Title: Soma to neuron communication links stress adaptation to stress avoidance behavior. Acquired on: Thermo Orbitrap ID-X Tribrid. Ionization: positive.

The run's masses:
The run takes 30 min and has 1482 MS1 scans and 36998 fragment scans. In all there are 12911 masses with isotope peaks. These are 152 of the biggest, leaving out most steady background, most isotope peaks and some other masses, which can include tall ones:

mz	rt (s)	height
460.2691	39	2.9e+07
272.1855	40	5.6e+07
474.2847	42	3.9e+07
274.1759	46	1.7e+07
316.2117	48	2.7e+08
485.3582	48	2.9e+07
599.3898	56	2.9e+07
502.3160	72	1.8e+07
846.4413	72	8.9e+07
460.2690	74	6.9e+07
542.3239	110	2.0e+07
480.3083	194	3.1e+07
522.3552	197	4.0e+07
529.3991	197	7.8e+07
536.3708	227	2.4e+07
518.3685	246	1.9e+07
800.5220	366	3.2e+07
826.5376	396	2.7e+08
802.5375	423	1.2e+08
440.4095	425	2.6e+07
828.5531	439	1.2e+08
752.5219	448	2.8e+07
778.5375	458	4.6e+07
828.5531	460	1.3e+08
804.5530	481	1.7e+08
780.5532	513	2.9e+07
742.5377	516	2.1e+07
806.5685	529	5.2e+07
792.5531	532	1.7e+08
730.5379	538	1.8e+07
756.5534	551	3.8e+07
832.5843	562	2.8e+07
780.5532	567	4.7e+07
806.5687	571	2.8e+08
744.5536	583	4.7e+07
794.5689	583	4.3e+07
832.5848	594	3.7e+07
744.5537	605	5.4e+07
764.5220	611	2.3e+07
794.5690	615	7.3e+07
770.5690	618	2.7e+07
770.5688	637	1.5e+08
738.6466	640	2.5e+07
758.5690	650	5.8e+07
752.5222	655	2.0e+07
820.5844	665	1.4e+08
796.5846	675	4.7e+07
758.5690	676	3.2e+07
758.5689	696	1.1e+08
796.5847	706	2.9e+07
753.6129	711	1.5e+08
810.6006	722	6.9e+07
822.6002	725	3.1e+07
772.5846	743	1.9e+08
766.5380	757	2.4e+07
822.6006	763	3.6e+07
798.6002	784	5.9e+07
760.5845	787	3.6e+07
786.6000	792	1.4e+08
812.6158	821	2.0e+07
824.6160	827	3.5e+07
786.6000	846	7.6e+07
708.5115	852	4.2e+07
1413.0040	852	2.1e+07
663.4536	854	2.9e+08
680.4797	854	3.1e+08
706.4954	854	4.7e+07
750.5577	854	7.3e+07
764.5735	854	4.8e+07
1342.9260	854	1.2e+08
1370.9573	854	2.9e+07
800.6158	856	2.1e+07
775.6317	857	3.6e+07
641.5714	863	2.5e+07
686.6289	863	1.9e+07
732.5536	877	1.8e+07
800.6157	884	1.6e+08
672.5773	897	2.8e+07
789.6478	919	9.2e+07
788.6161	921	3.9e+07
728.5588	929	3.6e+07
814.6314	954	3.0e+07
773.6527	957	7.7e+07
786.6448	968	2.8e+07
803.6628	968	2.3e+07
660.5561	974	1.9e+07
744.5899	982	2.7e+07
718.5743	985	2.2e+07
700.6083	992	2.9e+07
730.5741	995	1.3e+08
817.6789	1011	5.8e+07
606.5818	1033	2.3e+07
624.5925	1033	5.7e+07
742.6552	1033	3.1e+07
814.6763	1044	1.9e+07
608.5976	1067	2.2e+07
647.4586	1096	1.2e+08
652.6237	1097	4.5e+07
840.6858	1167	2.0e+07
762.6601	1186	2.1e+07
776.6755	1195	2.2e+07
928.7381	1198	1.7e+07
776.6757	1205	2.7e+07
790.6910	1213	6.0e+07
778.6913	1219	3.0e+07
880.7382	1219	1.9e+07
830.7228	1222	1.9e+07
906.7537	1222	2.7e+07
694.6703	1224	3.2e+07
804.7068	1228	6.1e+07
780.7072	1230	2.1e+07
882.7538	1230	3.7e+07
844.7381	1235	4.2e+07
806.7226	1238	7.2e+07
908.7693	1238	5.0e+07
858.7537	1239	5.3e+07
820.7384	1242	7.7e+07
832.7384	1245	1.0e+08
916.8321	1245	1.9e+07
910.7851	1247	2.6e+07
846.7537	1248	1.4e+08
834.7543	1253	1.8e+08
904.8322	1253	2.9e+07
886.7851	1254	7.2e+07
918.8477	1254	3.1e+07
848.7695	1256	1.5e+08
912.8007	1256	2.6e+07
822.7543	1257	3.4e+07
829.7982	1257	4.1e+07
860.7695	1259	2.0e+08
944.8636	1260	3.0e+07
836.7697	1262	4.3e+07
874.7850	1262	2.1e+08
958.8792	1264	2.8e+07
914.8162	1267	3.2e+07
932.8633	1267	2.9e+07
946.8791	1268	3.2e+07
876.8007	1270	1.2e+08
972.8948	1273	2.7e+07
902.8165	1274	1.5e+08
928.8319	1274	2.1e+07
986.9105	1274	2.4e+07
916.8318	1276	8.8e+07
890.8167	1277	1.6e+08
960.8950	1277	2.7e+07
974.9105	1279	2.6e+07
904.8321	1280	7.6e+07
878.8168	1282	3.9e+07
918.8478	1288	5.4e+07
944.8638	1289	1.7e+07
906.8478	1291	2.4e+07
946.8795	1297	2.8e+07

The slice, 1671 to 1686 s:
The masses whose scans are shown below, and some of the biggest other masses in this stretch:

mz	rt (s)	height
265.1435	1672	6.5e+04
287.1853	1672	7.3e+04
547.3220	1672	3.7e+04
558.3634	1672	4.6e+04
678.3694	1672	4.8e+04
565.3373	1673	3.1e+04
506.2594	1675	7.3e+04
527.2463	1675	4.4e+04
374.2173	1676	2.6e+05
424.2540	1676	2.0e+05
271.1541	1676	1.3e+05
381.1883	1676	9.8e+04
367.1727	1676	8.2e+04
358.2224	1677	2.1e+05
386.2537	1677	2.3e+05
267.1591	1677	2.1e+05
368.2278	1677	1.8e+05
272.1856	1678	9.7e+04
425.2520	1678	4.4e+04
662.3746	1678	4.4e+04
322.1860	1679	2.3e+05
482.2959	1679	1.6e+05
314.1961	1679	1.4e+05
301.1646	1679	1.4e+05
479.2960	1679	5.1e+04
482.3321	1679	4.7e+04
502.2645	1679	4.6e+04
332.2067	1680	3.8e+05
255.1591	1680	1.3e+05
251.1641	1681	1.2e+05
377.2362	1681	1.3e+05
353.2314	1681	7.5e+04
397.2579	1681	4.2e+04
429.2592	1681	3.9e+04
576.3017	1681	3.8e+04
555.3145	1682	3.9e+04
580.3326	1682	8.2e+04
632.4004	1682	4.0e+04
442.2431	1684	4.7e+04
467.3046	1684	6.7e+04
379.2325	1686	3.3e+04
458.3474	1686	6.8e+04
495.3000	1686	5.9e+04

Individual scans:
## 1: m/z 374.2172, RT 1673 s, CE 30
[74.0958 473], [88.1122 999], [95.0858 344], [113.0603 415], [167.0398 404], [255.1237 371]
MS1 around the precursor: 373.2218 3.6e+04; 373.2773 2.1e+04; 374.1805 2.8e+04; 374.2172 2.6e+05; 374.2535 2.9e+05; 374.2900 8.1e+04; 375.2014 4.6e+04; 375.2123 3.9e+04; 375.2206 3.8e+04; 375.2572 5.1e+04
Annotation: Ion formula probably C18H32NO7+. A better scan would help confirm this. Estimated probability 0.87. The spectrum may be mixed.
Assigned peaks:
- 74.0958 = C4H12N+
- 88.1122 = C5H14N+
- 95.0858 = C7H11+
- 113.0603 = C6H9O2+

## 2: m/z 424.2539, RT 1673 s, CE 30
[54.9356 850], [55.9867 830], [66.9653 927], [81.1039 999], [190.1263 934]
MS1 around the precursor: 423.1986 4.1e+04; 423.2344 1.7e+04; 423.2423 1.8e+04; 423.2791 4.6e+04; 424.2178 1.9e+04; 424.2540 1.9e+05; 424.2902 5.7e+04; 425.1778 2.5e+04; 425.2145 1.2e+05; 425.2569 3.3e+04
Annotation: Ion formula probably C19H38NO9+. Another ion of the same compound would help confirm this. Some main peaks are unassigned, so the spectrum may be mixed.

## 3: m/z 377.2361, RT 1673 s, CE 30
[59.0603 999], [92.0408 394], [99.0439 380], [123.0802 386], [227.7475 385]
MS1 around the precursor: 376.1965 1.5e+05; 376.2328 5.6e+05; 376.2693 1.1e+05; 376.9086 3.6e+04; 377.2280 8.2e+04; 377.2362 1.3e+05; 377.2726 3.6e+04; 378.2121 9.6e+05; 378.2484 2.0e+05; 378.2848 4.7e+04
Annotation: Ion formula probably C18H34NO7+. What was isolated is the M+1 isotope of that ion. The spectrum may be mixed.

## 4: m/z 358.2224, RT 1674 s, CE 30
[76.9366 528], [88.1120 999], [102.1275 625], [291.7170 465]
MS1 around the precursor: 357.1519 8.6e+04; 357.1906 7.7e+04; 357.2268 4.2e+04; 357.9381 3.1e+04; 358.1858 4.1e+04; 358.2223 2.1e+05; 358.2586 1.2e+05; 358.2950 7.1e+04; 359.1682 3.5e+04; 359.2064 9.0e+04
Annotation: Ion formula probably C18H32NO6+. A better scan would help confirm this. Estimated probability 0.83. The spectrum may be mixed.
Assigned peaks:
- 88.1120 = C5H14N+
- 102.1275 = C6H16N+

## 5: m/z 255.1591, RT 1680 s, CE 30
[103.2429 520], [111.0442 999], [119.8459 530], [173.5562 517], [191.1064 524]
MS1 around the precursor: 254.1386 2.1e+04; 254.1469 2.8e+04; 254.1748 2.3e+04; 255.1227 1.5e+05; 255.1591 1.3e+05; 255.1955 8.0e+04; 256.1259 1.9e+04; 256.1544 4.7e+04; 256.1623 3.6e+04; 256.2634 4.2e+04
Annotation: Ion formula probably C14H23O4+. A better scan would help confirm this. Some main peaks are unassigned, so the spectrum may be mixed. The spectrum may be mixed.

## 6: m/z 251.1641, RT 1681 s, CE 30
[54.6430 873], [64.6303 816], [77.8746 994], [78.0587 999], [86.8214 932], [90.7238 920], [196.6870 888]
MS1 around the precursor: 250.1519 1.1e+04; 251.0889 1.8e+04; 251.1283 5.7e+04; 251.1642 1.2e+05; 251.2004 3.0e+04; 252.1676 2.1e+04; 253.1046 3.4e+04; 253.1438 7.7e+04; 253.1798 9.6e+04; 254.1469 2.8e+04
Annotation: Ion formula probably C15H23O3+. A better scan would help confirm this. Some main peaks are unassigned, so the spectrum may be mixed.

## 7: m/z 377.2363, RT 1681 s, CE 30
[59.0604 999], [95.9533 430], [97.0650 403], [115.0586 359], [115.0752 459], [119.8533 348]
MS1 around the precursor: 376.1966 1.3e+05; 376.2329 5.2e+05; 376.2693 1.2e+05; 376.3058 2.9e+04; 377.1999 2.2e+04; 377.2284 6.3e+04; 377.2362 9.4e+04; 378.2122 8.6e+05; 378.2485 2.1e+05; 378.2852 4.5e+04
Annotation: Ion formula probably C18H34NO7+. What was isolated is the M+1 isotope of that ion. The spectrum may be mixed.

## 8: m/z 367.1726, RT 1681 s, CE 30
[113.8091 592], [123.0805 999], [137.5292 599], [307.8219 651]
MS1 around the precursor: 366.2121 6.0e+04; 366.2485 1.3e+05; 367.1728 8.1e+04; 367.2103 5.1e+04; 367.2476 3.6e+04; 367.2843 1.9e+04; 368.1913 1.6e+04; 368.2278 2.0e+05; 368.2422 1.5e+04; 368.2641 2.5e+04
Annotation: The ion is C17H28NaO7+. Another ion of the same compound would help confirm this. Some main peaks are unassigned, so the spectrum may be mixed. The spectrum may be mixed.

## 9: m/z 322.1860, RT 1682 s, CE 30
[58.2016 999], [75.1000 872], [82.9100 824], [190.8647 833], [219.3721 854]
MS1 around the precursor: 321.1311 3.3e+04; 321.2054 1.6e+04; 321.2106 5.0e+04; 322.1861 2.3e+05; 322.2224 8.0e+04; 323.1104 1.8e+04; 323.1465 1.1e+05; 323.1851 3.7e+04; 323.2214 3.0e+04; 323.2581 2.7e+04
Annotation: Ion formula probably C14H28NO7+. Another ion of the same compound would help confirm this. Some main peaks are unassigned, so the spectrum may be mixed.

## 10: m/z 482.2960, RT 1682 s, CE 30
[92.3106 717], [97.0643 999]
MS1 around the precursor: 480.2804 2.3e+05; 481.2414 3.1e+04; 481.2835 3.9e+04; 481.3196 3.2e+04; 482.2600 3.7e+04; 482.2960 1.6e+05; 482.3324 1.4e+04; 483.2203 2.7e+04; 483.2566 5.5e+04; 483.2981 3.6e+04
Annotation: Ion formula probably C22H44NO10+. Another ion of the same compound would help confirm this. Estimated probability 0.73.
Assigned peaks:
- 97.0643 = C6H9O+

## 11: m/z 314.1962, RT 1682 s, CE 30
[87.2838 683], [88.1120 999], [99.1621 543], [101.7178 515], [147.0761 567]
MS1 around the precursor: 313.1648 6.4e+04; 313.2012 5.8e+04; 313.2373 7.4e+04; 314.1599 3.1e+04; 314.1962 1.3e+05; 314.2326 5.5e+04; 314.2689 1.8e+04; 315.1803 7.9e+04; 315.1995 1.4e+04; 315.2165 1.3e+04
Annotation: Ion formula probably C16H28NO5+. Another ion of the same compound would help confirm this. Some main peaks are unassigned, so the spectrum may be mixed.

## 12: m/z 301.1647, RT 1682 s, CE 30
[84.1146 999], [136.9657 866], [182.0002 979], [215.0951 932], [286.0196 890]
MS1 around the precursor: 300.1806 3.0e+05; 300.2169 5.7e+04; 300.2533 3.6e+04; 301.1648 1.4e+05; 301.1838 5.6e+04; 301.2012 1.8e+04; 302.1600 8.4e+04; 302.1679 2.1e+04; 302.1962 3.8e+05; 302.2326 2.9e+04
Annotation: Ion formula probably C15H25O6+. Another ion of the same compound would help confirm this. Some main peaks are unassigned, so the spectrum may be mixed.

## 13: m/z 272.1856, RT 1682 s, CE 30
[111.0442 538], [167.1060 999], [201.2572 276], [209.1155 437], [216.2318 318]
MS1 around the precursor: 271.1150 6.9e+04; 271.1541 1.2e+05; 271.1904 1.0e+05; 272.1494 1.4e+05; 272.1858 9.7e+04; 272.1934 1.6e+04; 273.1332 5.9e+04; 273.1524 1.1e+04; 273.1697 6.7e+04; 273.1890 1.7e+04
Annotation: Ion formula probably C14H26NO4+. Estimated probability 0.88. The spectrum may be mixed.
Chance of each structure for C14H22O4 [M+NH4]+:
- CCOC(=O)CC1(C)CCC2C1C(=O)OC2(C)C 0.18
- not listed 0.82
Assigned peaks:
- 111.0442 = C6H7O2+
- 167.1060 = C10H15O2+

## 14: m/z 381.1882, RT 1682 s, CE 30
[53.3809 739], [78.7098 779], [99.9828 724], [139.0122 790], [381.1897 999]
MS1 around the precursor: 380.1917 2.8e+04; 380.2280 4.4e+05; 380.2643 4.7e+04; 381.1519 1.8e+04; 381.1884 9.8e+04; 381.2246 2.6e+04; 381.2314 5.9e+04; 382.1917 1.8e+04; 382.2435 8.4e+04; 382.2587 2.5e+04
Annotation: Ion formula probably C18H30NaO7+. Another ion of the same compound would help confirm this. Some main peaks are unassigned, so the spectrum may be mixed. The spectrum may be mixed.

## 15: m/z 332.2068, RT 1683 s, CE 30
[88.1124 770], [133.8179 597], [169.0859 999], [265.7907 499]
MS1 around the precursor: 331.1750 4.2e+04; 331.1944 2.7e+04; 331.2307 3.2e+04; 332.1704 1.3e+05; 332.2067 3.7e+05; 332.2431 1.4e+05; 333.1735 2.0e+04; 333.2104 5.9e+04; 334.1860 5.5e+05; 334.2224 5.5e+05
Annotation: Ion formula probably C16H30NO6+. A better scan would help confirm this. Estimated probability 0.83.
Assigned peaks:
- 88.1124 = C5H14N+
- 169.0859 = C9H13O3+

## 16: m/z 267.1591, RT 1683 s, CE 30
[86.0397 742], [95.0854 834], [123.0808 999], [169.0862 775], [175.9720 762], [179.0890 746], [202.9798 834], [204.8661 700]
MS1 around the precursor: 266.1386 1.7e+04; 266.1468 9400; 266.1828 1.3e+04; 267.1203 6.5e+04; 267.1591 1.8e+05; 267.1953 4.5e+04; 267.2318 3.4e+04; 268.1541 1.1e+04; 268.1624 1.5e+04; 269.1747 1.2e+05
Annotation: Ion formula probably C15H23O4+. Some main peaks are unassigned, so the spectrum may be mixed.

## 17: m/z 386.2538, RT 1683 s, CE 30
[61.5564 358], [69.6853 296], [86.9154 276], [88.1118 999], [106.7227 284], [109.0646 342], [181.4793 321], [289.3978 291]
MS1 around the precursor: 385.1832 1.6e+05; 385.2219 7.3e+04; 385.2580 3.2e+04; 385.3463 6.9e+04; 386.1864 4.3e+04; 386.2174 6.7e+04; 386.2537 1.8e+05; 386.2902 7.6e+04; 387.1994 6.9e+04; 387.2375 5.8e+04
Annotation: Ion formula probably C20H36NO6+. A better scan would help confirm this. Some main peaks are unassigned, so the spectrum may be mixed. The spectrum may be mixed.

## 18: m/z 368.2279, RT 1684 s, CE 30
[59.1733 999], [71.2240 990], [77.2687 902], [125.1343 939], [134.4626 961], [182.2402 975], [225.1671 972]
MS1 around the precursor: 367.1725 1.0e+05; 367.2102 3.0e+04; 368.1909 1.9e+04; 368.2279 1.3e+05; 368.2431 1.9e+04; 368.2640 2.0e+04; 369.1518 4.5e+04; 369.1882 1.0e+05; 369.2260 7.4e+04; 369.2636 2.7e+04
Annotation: The ion is C16H34NO8+. Another ion of the same compound would help confirm this. Some main peaks are unassigned, so the spectrum may be mixed.

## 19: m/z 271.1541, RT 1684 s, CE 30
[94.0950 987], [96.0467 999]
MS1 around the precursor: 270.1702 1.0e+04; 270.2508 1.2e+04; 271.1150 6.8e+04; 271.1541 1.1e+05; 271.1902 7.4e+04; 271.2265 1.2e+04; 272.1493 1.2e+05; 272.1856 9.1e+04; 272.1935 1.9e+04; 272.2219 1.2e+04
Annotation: Ion formula probably C14H23O5+. Another ion of the same compound would help confirm this. Some main peaks are unassigned, so the spectrum may be mixed. The spectrum may be mixed.

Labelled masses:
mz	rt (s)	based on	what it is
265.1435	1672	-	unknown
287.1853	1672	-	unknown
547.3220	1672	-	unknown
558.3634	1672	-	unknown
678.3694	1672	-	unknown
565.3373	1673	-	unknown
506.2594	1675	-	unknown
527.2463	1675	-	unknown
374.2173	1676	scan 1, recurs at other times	tentatively C18H32NO7+ (the spectrum may be mixed) (perhaps background, or a peak's tail)
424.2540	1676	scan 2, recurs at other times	tentatively C19H38NO9+ (the spectrum may be mixed) (perhaps background, or a peak's tail)
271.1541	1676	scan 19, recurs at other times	tentatively C14H23O5+ (the spectrum may be mixed) (perhaps background, or a peak's tail)
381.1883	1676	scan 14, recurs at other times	tentatively C18H30NaO7+ (the spectrum may be mixed) (perhaps background, or a peak's tail)
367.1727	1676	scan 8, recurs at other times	probably C17H28NaO7+ (the spectrum may be mixed) (perhaps background, or a peak's tail)
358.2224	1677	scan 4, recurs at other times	tentatively C18H32NO6+ (the spectrum may be mixed) (perhaps background, or a peak's tail)
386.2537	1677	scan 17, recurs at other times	tentatively C20H36NO6+ (the spectrum may be mixed) (perhaps background, or a peak's tail)
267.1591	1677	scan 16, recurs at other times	tentatively C15H23O4+ (the spectrum may be mixed) (perhaps background, or a peak's tail)
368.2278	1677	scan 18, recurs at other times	probably C16H34NO8+ (the spectrum may be mixed) (perhaps background, or a peak's tail)
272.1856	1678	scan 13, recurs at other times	tentatively C14H26NO4+ (the spectrum may be mixed) (perhaps background, or a peak's tail)
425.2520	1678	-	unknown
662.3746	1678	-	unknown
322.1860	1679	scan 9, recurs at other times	tentatively C14H28NO7+ (the spectrum may be mixed) (perhaps background, or a peak's tail)
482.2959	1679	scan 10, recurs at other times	tentatively C22H44NO10+ (perhaps background, or a peak's tail)
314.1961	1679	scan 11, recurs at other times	tentatively C16H28NO5+ (the spectrum may be mixed) (perhaps background, or a peak's tail)
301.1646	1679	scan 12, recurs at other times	tentatively C15H25O6+ (the spectrum may be mixed) (perhaps background, or a peak's tail)
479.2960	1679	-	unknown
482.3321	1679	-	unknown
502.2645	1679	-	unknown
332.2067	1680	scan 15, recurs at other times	tentatively C16H30NO6+ (perhaps background, or a peak's tail)
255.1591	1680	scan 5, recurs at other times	tentatively C14H23O4+ (the spectrum may be mixed) (perhaps background, or a peak's tail)
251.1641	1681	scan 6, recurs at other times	tentatively C15H23O3+ (the spectrum may be mixed) (perhaps background, or a peak's tail)
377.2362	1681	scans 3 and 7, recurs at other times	perhaps an isotope peak of C18H34NO7+ (perhaps background, or a peak's tail)
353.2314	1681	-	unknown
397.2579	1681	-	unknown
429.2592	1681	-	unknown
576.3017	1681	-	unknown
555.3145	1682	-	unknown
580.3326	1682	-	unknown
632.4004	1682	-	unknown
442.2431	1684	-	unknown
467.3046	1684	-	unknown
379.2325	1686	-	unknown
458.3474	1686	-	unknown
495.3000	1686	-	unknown